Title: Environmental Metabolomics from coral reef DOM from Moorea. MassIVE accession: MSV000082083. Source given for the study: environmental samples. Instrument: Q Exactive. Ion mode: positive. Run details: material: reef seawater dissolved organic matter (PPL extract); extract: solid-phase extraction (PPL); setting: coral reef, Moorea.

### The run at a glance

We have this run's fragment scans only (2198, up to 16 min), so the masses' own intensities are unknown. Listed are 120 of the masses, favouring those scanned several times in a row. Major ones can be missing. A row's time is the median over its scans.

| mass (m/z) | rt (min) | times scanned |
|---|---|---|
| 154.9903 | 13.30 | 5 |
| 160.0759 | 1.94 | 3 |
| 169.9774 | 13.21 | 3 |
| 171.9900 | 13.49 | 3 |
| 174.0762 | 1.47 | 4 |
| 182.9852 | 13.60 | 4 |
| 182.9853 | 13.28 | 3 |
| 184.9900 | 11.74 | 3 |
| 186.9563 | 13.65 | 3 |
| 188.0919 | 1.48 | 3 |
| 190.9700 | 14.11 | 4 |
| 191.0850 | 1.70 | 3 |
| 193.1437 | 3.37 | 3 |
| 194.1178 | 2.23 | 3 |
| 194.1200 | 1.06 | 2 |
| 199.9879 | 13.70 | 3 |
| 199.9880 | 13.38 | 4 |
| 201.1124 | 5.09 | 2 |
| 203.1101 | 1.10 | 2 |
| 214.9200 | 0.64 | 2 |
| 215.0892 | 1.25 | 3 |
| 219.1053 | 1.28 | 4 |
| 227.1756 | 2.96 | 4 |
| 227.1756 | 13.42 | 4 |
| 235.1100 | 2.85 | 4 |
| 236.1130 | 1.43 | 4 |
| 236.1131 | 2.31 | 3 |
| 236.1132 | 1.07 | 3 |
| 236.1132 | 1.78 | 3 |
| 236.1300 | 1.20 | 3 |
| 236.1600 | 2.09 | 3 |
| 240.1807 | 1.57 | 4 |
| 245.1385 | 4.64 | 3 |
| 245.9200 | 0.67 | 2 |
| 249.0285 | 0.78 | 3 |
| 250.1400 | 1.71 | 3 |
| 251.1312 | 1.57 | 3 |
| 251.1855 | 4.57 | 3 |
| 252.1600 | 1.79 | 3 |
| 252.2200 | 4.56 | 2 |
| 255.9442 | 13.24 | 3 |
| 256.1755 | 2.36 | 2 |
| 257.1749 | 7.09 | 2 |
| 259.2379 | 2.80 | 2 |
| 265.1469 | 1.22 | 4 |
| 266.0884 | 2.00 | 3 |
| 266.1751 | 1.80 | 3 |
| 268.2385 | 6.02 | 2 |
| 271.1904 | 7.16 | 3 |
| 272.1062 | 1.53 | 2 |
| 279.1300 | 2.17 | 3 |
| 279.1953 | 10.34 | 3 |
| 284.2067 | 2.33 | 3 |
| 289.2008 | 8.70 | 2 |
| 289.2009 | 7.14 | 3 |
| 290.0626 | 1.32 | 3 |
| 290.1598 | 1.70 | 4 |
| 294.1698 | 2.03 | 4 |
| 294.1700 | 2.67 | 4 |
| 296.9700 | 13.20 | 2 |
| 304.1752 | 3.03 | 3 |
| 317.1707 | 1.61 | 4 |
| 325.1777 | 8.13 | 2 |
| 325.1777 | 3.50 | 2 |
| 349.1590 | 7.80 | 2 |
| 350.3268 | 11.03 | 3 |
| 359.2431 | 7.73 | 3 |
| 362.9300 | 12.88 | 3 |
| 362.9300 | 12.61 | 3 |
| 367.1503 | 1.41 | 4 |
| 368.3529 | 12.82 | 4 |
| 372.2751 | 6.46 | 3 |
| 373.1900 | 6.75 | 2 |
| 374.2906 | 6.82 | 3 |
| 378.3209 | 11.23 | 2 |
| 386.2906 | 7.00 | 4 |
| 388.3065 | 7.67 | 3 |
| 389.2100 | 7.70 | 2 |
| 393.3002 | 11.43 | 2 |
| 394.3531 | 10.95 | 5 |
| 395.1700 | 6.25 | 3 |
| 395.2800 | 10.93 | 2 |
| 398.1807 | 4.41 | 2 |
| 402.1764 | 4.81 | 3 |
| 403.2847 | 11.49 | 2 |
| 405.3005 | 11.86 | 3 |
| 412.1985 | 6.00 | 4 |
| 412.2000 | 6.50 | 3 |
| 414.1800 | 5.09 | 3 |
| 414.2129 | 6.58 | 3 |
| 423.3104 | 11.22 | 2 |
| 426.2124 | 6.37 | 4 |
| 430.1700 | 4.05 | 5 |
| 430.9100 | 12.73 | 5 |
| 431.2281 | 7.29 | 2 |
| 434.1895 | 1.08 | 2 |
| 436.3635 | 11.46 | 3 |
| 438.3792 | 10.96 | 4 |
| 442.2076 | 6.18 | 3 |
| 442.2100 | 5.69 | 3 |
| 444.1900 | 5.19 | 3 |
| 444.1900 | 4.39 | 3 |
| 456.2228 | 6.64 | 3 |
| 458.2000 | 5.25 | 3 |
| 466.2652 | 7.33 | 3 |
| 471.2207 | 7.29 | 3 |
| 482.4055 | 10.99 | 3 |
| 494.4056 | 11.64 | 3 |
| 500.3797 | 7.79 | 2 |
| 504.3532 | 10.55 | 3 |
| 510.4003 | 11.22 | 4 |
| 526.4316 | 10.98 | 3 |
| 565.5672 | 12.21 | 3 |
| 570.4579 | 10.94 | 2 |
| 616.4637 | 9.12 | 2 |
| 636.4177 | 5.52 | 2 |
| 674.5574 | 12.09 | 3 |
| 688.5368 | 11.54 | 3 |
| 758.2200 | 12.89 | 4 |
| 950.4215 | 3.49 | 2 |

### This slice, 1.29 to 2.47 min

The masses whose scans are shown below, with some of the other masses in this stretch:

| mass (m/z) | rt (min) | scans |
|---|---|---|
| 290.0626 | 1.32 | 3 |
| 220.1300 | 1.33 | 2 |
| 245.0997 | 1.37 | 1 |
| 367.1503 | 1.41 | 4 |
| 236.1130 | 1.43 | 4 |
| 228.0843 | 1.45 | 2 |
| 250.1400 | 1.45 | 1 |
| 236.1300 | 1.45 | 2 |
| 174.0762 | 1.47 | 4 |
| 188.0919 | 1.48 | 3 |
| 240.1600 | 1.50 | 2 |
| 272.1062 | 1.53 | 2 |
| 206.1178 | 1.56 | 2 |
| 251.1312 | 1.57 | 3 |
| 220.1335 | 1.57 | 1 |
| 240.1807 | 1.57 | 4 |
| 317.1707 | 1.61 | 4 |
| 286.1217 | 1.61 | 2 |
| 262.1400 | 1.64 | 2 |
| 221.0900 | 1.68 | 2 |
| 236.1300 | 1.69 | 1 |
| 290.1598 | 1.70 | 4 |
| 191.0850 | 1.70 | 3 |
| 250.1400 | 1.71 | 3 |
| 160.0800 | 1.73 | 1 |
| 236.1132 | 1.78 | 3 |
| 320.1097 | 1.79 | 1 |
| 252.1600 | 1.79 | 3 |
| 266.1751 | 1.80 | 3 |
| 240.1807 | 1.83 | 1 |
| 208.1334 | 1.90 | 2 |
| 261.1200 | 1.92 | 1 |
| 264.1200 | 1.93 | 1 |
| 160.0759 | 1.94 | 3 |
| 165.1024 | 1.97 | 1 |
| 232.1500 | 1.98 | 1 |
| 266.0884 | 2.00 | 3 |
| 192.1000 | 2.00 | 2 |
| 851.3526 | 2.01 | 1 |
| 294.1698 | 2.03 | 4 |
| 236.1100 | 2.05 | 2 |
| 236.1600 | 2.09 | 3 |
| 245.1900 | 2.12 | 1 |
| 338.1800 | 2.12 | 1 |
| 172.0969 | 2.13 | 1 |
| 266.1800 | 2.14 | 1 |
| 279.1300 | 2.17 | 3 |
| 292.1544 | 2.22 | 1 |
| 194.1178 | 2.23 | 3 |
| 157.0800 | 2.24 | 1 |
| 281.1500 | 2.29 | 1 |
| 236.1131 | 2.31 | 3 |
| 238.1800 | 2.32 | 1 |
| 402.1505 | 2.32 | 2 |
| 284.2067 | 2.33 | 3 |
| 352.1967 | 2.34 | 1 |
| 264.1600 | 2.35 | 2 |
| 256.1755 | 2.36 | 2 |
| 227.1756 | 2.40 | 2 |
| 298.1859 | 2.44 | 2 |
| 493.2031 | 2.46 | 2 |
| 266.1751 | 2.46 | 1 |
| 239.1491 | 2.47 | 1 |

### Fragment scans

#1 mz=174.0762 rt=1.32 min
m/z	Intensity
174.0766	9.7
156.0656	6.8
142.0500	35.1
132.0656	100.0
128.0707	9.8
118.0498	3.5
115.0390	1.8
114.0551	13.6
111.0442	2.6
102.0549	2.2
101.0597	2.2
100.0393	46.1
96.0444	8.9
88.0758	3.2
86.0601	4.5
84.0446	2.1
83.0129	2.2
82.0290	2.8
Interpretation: Ion C7H12NO4+, likely [M+H]+ of C7H11NO4; structure open.
Peaks: 86.0601: C4H8NO+ (C3H4O3 lost); 96.0444: C5H6NO+ (C2H6O3 lost); 100.0393: C4H6NO2+ (C3H6O2 lost); 114.0551: C5H8NO2+ (C2H4O2 lost); 128.0707: C6H10NO2+ (CH2O2 lost); 132.0656: C5H10NO3+ (C2H2O lost); 142.0500: C6H8NO3+ (CH4O lost); 156.0656: C7H10NO3+ (H2O lost); 174.0766: precursor

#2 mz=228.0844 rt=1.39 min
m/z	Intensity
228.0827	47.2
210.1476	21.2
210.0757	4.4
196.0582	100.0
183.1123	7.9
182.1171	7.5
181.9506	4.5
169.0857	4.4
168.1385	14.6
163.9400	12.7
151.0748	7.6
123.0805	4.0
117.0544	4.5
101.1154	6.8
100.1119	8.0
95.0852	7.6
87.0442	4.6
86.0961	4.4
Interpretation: Ion C8H15NNaO5+, likely [M+Na]+ of C8H15NO5; structure open.
Peaks: 86.0961: C5H12N+ (C3H3NaO5 lost); 87.0442: C4H7O2+ (C4H8NNaO3 lost); 95.0852: C7H11+ (CH4NNaO5 lost); 100.1119: C6H14N+ (C2HNaO5 lost); 117.0544: C5H9O3+ (C3H6NNaO2 lost); 123.0805: C8H11O+; 196.0582: C7H11NNaO4+ (CH4O lost); 228.0827: precursor

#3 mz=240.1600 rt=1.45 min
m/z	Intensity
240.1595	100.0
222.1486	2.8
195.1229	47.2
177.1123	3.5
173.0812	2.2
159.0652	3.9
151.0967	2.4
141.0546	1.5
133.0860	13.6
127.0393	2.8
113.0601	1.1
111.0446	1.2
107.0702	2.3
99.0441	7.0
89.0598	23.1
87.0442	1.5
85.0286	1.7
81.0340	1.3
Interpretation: Ion formula probably C13H22NO3+. A better scan would help confirm this.

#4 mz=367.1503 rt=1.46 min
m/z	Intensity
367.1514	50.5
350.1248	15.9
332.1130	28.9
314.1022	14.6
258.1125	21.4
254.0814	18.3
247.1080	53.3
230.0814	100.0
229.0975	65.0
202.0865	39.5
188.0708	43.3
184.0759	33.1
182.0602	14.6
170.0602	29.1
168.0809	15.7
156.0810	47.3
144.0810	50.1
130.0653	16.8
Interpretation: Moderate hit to 1-beta-D-Glucopyranosyl-L-tryptophan, NC(Cc1cn(C2OC(CO)C(O)C(O)C2O)c2ccccc12)C(=O)O; C17H22N2O7 as [M+H]+. The formula is firmer than the structure. Belongs to Nucleosides, nucleotides, and analogues > Nucleoside and nucleotide analogues.
Peaks: 130.0653: C9H8N+; 144.0810: C10H10N+; 156.0810: C11H10N+; 168.0809: C12H10N+ (C5H13NO7 lost); 170.0602: C11H8NO+ (C6H15NO6 lost); 182.0602: C12H8NO+; 184.0759: C12H10NO+ (C5H13NO6 lost); 188.0708: C11H10NO2+ (C6H13NO5 lost); 202.0865: C12H12NO2+ (C5H11NO5 lost); 229.0975: C13H13N2O2+ (C4H10O5 lost); 230.0814: C13H12NO3+ (C4H11NO4 lost); 258.1125: C15H16NO3+ (C2H7NO4 lost); 314.1022: C17H16NO5+ (2 H2O + NH3 lost); 332.1130: C17H18NO6+ (H2O + NH3 lost); 367.1514: precursor

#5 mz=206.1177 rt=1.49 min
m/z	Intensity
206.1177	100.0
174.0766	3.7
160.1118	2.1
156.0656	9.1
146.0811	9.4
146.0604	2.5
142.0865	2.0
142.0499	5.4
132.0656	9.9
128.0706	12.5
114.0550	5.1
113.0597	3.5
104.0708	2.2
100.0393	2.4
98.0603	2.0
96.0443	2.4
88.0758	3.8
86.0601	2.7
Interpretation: Ion formula probably C12H16NO2+.
Peaks: 86.0601: C4H8NO+ (C8H8O lost); 88.0758: C4H10NO+ (C8H6O lost); 96.0443: C5H6NO+ (C7H10O lost); 98.0603: C5H8NO+ (C7H8O lost); 100.0393: C4H6NO2+ (C8H10 lost); 104.0708: C4H10NO2+ (C8H6 lost); 113.0597: C6H9O2+ (C6H7N lost); 114.0550: C5H8NO2+ (C7H8 lost); 128.0706: C6H10NO2+ (C6H6 lost); 142.0865: C7H12NO2+ (C5H4 lost); 146.0604: C9H8NO+ (C3H8O lost); 160.1118: C11H14N+ (CH2O2 lost); 206.1177: precursor

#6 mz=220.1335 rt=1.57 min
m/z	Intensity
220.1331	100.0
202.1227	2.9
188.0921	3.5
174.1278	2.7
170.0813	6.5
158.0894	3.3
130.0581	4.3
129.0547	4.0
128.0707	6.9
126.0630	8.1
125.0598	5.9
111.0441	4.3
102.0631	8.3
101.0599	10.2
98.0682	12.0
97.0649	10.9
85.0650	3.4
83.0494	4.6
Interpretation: Ion C13H18NO2+, likely [M+H]+ of C13H17NO2; structure open.
Peaks: 83.0494: C5H7O+ (C8H11NO lost); 85.0650: C5H9O+ (C8H9NO lost); 97.0649: C6H9O+ (C7H9NO lost); 101.0599: C5H9O2+ (C8H9N lost); 111.0441: C6H7O2+ (C7H11N lost); 125.0598: C7H9O2+ (C6H9N lost); 128.0707: C6H10NO2+ (C7H8 lost); 174.1278: C12H16N+ (CH2O2 lost); 202.1227: C13H16NO+ (H2O lost); 220.1331: precursor

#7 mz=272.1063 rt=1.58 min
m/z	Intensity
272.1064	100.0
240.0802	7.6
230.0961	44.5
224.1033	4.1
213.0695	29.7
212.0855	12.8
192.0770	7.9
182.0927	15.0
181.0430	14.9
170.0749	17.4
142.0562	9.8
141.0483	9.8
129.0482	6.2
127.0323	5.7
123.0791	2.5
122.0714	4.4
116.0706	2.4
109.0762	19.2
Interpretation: Ion C11H18N3O3S+, likely [M+H]+ of C11H17N3O3S; structure open. Likely class: Carboxylic acids and derivatives.
Ranked candidates for C11H17N3O3S [M+H]+: COC(=O)C(Cc1c(SC)ncn1C)NC(C)=O (in silico): 11%; none of these: 89%
Peaks: 109.0762: C6H9N2+ (C5H9NO3S lost); 116.0706: C5H10NO2+ (C6H8N2OS lost); 122.0714: C6H8N3+ (C5H10O3S lost); 127.0323: C5H7N2S+ (C6H11NO3 lost); 129.0482: C5H9N2S+ (C6H9NO3 lost); 141.0483: C6H9N2S+ (C5H9NO3 lost); 170.0749: C7H12N3S+ (C4H6O3 lost); 181.0430: C8H9N2OS+ (C3H9NO2 lost); 182.0927: C8H12N3O2+ (C3H6OS lost); 192.0770: C9H10N3O2+; 212.0855: C9H14N3OS+ (C2H4O2 lost); 213.0695: C9H13N2O2S+ (C2H5NO lost); 224.1033: C10H14N3O3+ (CH4S lost); 230.0961: C9H16N3O2S+ (C2H2O lost); 240.0802: C10H14N3O2S+ (CH4O lost); 272.1064: precursor

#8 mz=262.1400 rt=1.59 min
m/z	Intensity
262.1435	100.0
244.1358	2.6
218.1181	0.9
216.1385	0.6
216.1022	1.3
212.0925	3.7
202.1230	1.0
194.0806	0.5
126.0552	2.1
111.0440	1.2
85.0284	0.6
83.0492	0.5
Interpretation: Fragments with one fitting formula: 126.0552 C6H8NO2+, 111.0440 C6H7O2+, 85.0284 C4H5O2+, 83.0492 C5H7O+.

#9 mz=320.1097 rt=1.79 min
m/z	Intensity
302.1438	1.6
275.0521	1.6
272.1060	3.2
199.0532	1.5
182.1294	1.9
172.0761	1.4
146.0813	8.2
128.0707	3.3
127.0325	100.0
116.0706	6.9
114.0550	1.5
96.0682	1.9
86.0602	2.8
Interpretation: Formula candidates: C12H22N3O3S2+, score 0.71. Top candidate: [M+H]+ of C12H21N3O3S2. If C12H22N3O3S2+: fragment formulas: 146.0813 C6H12NO3+, 127.0325 C5H7N2S+, 116.0706 C5H10NO2+.

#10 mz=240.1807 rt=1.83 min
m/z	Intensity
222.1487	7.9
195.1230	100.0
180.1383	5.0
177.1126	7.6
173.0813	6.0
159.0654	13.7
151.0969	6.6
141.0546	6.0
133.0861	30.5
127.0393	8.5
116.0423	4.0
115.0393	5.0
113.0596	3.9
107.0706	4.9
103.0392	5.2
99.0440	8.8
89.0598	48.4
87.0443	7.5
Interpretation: Ion C10H26NO5+, likely [M+NH4]+ of C10H22O5; structure open.
Peaks: 87.0443: C4H7O2+; 89.0598: C4H9O2+; 99.0440: C5H7O2+; 103.0392: C4H7O3+; 107.0706: C4H11O3+ (C6H15NO2 lost); 115.0393: C5H7O3+; 151.0969: C6H15O4+ (C4H11NO lost); 177.1126: C8H17O4+; 195.1230: C8H19O5+ (C2H7N lost)

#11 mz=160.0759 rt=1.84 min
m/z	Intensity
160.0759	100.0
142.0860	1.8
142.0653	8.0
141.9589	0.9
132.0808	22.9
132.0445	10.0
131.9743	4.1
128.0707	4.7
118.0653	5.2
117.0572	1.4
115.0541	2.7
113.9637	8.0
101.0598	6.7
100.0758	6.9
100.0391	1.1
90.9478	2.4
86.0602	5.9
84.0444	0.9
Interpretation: Ion formula C10H10NO+; adduct and structure open.
Peaks: 115.0541: C9H7+ (CH3NO lost); 118.0653: C8H8N+ (C2H2O lost); 132.0445: C8H6NO+ (C2H4 lost); 132.0808: C9H10N+ (CO lost); 142.0653: C10H8N+ (H2O lost); 160.0759: precursor

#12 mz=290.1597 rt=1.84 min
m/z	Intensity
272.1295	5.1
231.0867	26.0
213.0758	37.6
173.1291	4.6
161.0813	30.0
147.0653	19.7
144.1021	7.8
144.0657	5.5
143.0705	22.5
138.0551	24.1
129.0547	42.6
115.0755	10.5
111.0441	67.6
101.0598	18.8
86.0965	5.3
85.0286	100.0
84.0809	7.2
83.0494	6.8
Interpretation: Lipid: CAR 6:1;O2 (C13H23NO6, [M+H]+). Only the carbons, unsaturation and extra oxygens of the chain are known.
Peaks: 83.0494: C5H7O+; 84.0809: C5H10N+; 85.0286: C4H5O2+; 86.0965: C5H12N+; 101.0598: C5H9O2+ (C8H15NO4 lost); 111.0441: C6H7O2+ (C7H17NO4 lost); 115.0755: C6H11O2+ (C7H13NO4 lost); 129.0547: C6H9O3+ (C7H15NO3 lost); 138.0551: C7H8NO2+; 143.0705: C7H11O3+ (C6H13NO3 lost); 144.0657: C6H10NO3+ (C7H14O3 lost); 144.1021: C7H14NO2+ (C6H10O4 lost); 147.0653: C6H11O4+ (C7H13NO2 lost); 161.0813: C7H13O4+ (C6H11NO2 lost); 213.0758: C10H13O5+; 231.0867: C10H15O6+ (C3H9N lost)

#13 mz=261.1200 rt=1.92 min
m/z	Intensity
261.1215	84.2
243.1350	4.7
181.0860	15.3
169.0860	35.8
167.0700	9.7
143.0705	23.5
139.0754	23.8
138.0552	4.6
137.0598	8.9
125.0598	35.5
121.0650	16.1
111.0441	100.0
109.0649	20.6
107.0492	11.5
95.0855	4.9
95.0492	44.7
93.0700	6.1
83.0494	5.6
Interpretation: Fragments with one fitting formula: 143.0705 C7H11O3+, 125.0598 C7H9O2+, 121.0650 C8H9O+, 111.0441 C6H7O2+, 109.0649 C7H9O+, 107.0492 C7H7O+, 95.0492 C6H7O+, 93.0700 C7H9+, 83.0494 C5H7O+.

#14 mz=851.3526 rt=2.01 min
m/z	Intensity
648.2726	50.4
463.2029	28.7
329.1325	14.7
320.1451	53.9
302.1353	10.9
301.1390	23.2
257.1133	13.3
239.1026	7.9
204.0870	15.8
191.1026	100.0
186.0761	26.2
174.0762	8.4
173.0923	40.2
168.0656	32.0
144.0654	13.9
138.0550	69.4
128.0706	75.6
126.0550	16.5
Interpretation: Ion C34H55N6O19+, likely [M+H]+ of C34H54N6O19; structure open. Likely class: Carboxylic acids and derivatives.
Ranked candidates for C34H54N6O19 [M+H]+: (NAG)(anNAM)-Aem, CC(=O)NC1C(OC2C3COC(O3)C(NC(C)=O)C2OC(C)C(=O)NC(C)C(=O)NC(CCC(=O)NC(CCCC(N)C(=O)O)C(=O)O)C(=O)O)OC(CO)C(O)C1O: 6%; CC(=O)NC1C(OC2C3COC(O3)C(NC(C)=O)C2OC(C)C(=O)NC(C)C(=O)NC(CCC(=O)O)C(=O)NC(CCCC(N)C(=O)O)C(=O)O)OC(CO)C(O)C1O: 5%; none of these: 89%
Peaks: 126.0550: C6H8NO2+; 128.0706: C6H10NO2+; 138.0550: C7H8NO2+; 144.0654: C6H10NO3+; 168.0656: C8H10NO3+; 173.0923: C7H13N2O3+; 174.0762: C7H12NO4+; 186.0761: C8H12NO4+; 191.1026: C7H15N2O4+; 204.0870: C8H14NO5+; 239.1026: C11H15N2O4+; 257.1133: C11H17N2O5+; 301.1390: C13H21N2O6+; 302.1353: C12H20N3O6+; 320.1451: C12H22N3O7+; 329.1325: C26H17+; 648.2726: C26H42N5O14+

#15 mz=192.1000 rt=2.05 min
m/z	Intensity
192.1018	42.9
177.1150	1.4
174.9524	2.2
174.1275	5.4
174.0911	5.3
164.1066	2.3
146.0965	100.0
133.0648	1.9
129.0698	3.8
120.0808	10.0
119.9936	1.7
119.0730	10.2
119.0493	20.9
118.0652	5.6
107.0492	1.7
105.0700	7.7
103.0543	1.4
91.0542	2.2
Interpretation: Ion formula C11H14NO2+; adduct and structure open.
Peaks: 105.0700: C8H9+ (C3H5NO2 lost); 118.0652: C8H8N+ (C3H6O2 lost); 119.0493: C8H7O+ (C3H7NO lost); 119.0730: C8H9N+•; 120.0808: C8H10N+ (C3H4O2 lost); 146.0965: C10H12N+ (CH2O2 lost); 174.0911: C11H12NO+ (H2O lost); 192.1018: precursor

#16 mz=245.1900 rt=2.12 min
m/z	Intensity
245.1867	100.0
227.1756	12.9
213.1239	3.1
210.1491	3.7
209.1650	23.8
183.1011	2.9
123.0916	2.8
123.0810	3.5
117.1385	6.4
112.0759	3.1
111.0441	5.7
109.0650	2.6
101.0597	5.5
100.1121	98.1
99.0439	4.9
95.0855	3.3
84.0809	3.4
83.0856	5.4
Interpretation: Fragments with one fitting formula: 83.0856 C6H11+.

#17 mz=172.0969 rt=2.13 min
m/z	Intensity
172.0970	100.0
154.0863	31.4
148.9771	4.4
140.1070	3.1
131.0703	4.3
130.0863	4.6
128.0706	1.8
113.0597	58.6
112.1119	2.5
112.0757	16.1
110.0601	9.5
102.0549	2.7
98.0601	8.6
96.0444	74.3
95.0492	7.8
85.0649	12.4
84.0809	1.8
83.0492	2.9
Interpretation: Ion formula C8H14NO3+; adduct and structure open.
Peaks: 85.0649: C5H9O+ (C3H5NO2 lost); 95.0492: C6H7O+ (C2H7NO2 lost); 96.0444: C5H6NO+ (C3H8O2 lost); 98.0601: C5H8NO+ (C3H6O2 lost); 110.0601: C6H8NO+ (C2H6O2 lost); 112.0757: C6H10NO+ (C2H4O2 lost); 113.0597: C6H9O2+ (C2H5NO lost); 130.0863: C6H12NO2+ (C2H2O lost); 131.0703: C6H11O3+ (C2H3N lost); 154.0863: C8H12NO2+ (H2O lost); 172.0970: precursor

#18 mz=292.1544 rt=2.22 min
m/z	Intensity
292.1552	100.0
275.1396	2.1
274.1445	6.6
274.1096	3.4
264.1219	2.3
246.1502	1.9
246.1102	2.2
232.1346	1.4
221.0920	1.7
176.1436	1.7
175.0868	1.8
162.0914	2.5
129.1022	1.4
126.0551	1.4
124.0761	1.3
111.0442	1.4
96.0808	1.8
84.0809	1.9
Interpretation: Ion formula C16H22NO4+; adduct and structure open.
Peaks: 84.0809: C5H10N+; 96.0808: C6H10N+ (C10H12O4 lost); 111.0442: C6H7O2+ (C10H15NO2 lost); 124.0761: C7H10NO+ (C9H12O3 lost); 126.0551: C6H8NO2+ (C10H14O2 lost); 162.0914: C10H12NO+ (C6H10O3 lost); 176.1436: C12H18N+ (C4H4O4 lost); 274.1445: C16H20NO3+ (H2O lost); 292.1552: precursor

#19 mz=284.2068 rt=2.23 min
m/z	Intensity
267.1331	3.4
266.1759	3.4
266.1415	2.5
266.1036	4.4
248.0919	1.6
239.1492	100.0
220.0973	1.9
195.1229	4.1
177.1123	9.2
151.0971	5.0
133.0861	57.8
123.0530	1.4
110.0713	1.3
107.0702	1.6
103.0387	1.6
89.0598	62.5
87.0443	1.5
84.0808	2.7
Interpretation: Tentatively 3,6,9,12,15-Pentaoxaheptadecan-1-ol, CCOCCOCCOCCOCCOCCO (C12H26O6, [M+NH4]+). Likely class: Organooxygen compounds.
Ranked candidates for C12H26O6 [M+NH4]+: 3,6,9,12,15-Pentaoxaheptadecan-1-ol, CCOCCOCCOCCOCCOCCO: 54%; none of these: 46%
Peaks: 89.0598: C4H9O2+; 133.0861: C6H13O3+; 151.0971: C6H15O4+ (C6H15NO2 lost); 195.1229: C8H19O5+ (C4H11NO lost); 239.1492: C10H23O6+ (C2H7N lost)

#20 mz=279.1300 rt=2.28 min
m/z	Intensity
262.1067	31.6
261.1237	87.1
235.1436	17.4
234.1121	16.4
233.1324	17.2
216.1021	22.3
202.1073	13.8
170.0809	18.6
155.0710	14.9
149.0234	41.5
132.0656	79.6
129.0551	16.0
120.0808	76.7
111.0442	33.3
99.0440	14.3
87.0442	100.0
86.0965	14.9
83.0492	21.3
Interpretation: Fragments with one fitting formula: 170.0809 C8H12NO3+, 132.0656 C5H10NO3+, 120.0808 C8H10N+, 111.0442 C6H7O2+, 99.0440 C5H7O2+, 87.0442 C4H7O2+, 86.0965 C5H12N+, 83.0492 C5H7O+. Often a marker: 120.0808 (phenylalanine immonium); isomers are possible.

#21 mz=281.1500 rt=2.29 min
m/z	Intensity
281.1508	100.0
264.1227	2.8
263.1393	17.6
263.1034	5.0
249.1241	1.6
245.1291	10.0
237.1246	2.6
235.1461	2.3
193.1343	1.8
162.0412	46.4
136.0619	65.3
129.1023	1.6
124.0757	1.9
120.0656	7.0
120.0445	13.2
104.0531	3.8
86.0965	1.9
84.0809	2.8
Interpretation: Ion formula C14H21N2O4+; adduct and structure open. A better scan would help confirm this.

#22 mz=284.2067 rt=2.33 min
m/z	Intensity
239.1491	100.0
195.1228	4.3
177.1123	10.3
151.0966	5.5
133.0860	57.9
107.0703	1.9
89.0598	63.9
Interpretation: Tentatively 3,6,9,12,15-Pentaoxaheptadecan-1-ol, CCOCCOCCOCCOCCOCCO (C12H26O6, [M+NH4]+). Likely class: Organooxygen compounds.
Ranked candidates for C12H26O6 [M+NH4]+: 3,6,9,12,15-Pentaoxaheptadecan-1-ol, CCOCCOCCOCCOCCOCCO: 55%; none of these: 45%
Peaks: 89.0598: C4H9O2+; 133.0860: C6H13O3+; 151.0966: C6H15O4+ (C6H15NO2 lost); 195.1228: C8H19O5+ (C4H11NO lost); 239.1491: C10H23O6+ (C2H7N lost)

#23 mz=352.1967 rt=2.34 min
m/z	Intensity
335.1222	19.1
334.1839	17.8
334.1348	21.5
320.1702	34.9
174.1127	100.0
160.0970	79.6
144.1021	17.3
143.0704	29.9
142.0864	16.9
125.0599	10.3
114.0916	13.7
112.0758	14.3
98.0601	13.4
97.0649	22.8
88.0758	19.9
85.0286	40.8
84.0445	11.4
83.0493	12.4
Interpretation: Ion formula C15H30NO8+; adduct and structure open. Likely class: Organooxygen compounds.
Peaks: 83.0493: C5H7O+; 84.0445: C4H6NO+; 85.0286: C4H5O2+; 88.0758: C4H10NO+; 97.0649: C6H9O+; 98.0601: C5H8NO+; 112.0758: C6H10NO+; 114.0916: C6H12NO+; 125.0599: C7H9O2+; 142.0864: C7H12NO2+; 143.0704: C7H11O3+; 144.1021: C7H14NO2+; 160.0970: C7H14NO3+ (C8H16O5 lost); 174.1127: C8H16NO3+ (C7H14O5 lost); 320.1702: C14H26NO7+ (CH4O lost)

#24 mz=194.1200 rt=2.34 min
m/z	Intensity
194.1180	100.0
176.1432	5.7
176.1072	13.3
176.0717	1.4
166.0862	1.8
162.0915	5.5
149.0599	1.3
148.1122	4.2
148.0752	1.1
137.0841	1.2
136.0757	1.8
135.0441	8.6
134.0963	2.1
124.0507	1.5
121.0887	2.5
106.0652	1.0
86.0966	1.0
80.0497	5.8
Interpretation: Ion C11H16NO2+, likely [M+H]+ of C11H15NO2; structure open.
Peaks: 80.0497: C5H6N+ (C6H10O2 lost); 86.0966: C5H12N+ (C6H4O2 lost); 106.0652: C7H8N+ (C4H8O2 lost); 121.0887: C8H11N+•; 134.0963: C9H12N+ (C2H4O2 lost); 135.0441: C8H7O2+ (C3H9N lost); 136.0757: C8H10NO+ (C3H6O lost); 148.0752: C9H10NO+ (C2H6O lost); 148.1122: C10H14N+ (CH2O2 lost); 149.0599: C9H9O2+ (C2H7N lost); 162.0915: C10H12NO+ (CH4O lost); 166.0862: C9H12NO2+ (C2H4 lost); 176.1072: C11H14NO+ (H2O lost); 194.1180: precursor

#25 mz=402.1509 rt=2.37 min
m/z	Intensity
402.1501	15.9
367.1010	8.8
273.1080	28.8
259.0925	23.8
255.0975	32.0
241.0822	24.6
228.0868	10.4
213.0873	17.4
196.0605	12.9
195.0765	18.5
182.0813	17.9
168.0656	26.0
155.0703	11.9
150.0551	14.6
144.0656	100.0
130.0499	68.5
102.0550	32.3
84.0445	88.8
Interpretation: Ion formula C16H24N3O9+; adduct and structure open. Likely class: Carboxylic acids and derivatives.
Peaks: 84.0445: C4H6NO+; 102.0550: C4H8NO2+; 130.0499: C5H8NO3+; 144.0656: C6H10NO3+; 150.0551: C8H8NO2+; 155.0703: C8H11O3+; 168.0656: C8H10NO3+; 182.0813: C9H12NO3+; 195.0765: C9H11N2O3+; 196.0605: C9H10NO4+; 213.0873: C9H13N2O4+ (C7H11NO5 lost); 228.0868: C10H14NO5+ (C6H10N2O4 lost); 241.0822: C10H13N2O5+ (C6H11NO4 lost); 255.0975: C11H15N2O5+ (C5H9NO4 lost); 259.0925: C10H15N2O6+ (C6H9NO3 lost); 273.1080: C11H17N2O6+ (C5H7NO3 lost); 402.1501: precursor

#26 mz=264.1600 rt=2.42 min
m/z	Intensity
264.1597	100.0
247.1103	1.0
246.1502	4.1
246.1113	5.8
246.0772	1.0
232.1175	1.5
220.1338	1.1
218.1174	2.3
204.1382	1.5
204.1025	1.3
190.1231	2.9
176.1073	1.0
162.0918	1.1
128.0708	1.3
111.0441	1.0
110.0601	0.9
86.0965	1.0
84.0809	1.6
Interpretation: Ion formula probably C15H22NO3+.
Peaks: 84.0809: C5H10N+ (C10H12O3 lost); 86.0965: C5H12N+ (C10H10O3 lost); 110.0601: C6H8NO+ (C9H14O2 lost); 111.0441: C6H7O2+ (C9H15NO lost); 128.0708: C6H10NO2+ (C9H12O lost); 162.0918: C10H12NO+ (C5H10O2 lost); 176.1073: C11H14NO+ (C4H8O2 lost); 190.1231: C12H16NO+ (C3H6O2 lost); 204.1025: C12H14NO2+ (C3H8O lost); 204.1382: C13H18NO+ (C2H4O2 lost); 218.1174: C13H16NO2+ (C2H6O lost); 220.1338: C13H18NO2+ (C2H4O lost); 264.1597: precursor

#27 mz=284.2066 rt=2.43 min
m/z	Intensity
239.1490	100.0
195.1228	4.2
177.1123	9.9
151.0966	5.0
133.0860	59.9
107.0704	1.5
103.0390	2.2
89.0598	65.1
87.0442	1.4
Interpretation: Tentatively 3,6,9,12,15-Pentaoxaheptadecan-1-ol, CCOCCOCCOCCOCCOCCO (C12H26O6, [M+NH4]+). Likely class: Organooxygen compounds.
Ranked candidates for C12H26O6 [M+NH4]+: 3,6,9,12,15-Pentaoxaheptadecan-1-ol, CCOCCOCCOCCOCCOCCO: 55%; none of these: 45%
Peaks: 89.0598: C4H9O2+; 133.0860: C6H13O3+; 151.0966: C6H15O4+ (C6H15NO2 lost); 195.1228: C8H19O5+ (C4H11NO lost); 239.1490: C10H23O6+ (C2H7N lost)

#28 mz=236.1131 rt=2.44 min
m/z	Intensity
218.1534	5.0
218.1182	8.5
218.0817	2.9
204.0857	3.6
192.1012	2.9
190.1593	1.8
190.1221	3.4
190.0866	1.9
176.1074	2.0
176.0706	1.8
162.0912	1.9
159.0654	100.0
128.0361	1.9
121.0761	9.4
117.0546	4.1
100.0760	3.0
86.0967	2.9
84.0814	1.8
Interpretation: Likely triacetin, CC(=O)OCC(COC(C)=O)OC(C)=O (C9H14O6, [M+NH4]+).
Ranked candidates for C9H14O6 [M+NH4]+: triacetin, CC(=O)OCC(COC(C)=O)OC(C)=O: 80%; 1,1-diacetyloxypropan-2-yl acetate, CC(=O)OC(C)C(OC(C)=O)OC(C)=O: 4%; none of these: 16%
Peaks: 117.0546: C5H9O3+ (C4H9NO3 lost); 159.0654: C7H11O4+ (C2H7NO2 lost)

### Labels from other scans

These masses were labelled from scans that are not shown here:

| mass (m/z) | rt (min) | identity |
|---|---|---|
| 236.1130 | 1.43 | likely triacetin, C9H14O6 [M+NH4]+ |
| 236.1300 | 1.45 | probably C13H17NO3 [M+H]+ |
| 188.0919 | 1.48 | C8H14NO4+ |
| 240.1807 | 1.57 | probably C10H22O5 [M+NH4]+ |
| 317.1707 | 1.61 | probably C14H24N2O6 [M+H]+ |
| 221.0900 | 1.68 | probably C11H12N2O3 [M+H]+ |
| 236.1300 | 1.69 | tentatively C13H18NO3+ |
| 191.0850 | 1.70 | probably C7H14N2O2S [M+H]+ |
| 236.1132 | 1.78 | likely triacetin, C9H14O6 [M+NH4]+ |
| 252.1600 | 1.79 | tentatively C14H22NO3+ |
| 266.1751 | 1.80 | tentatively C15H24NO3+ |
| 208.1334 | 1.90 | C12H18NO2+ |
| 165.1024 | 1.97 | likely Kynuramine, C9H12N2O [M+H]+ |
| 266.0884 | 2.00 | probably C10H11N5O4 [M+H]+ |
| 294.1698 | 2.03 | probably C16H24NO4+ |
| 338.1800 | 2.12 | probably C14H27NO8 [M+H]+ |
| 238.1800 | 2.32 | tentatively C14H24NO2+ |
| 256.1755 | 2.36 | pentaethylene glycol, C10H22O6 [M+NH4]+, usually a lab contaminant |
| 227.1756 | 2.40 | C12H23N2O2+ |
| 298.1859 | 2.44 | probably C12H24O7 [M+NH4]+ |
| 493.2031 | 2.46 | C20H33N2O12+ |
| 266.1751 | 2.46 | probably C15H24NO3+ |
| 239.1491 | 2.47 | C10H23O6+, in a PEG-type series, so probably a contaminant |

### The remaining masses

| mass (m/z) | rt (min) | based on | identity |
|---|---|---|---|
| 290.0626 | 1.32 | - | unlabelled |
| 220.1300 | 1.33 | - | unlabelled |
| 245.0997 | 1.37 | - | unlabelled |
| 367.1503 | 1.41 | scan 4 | tentatively 1-beta-D-Glucopyranosyl-L-tryptophan or an isomer, C17H22N2O7 [M+H]+ |
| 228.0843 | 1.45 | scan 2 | probably C8H15NO5 [M+Na]+ |
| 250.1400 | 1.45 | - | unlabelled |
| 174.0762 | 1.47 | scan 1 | probably C7H11NO4 [M+H]+ |
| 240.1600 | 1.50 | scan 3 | tentatively C13H22NO3+ |
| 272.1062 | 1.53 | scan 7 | probably C11H17N3O3S [M+H]+ |
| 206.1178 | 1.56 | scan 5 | tentatively C12H16NO2+ |
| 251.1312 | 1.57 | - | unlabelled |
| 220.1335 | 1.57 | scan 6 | probably C13H17NO2 [M+H]+ |
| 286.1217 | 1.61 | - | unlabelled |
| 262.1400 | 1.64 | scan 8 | unlabelled |
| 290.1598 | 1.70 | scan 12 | CAR 6:1;O2, C13H23NO6 [M+H]+ |
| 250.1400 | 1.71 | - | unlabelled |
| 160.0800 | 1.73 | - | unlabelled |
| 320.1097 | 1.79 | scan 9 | unlabelled |
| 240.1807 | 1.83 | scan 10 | probably C10H22O5 [M+NH4]+ |
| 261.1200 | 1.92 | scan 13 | unlabelled |
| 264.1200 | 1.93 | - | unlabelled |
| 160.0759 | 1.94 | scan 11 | C10H10NO+ |
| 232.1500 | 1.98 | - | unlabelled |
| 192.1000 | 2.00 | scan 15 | C11H14NO2+ |
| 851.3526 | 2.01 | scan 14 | probably C34H54N6O19 [M+H]+ |
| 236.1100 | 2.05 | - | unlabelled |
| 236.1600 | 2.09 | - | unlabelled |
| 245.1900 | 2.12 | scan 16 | unlabelled |
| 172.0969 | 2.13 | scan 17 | C8H14NO3+ |
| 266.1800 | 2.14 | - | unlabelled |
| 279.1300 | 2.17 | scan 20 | unlabelled |
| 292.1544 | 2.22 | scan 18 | C16H22NO4+ |
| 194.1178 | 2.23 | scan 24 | probably C11H15NO2 [M+H]+ |
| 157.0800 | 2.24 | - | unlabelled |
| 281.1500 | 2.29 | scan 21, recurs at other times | probably C14H21N2O4+ (perhaps background, or a peak's tail) |
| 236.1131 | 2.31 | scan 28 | likely triacetin, C9H14O6 [M+NH4]+ |
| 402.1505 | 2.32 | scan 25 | C16H24N3O9+ |
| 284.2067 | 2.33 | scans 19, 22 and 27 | tentatively 3,6,9,12,15-Pentaoxaheptadecan-1-ol, C12H26O6 [M+NH4]+, usually a lab contaminant |
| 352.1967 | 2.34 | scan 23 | C15H30NO8+ |
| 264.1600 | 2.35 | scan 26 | tentatively C15H22NO3+ |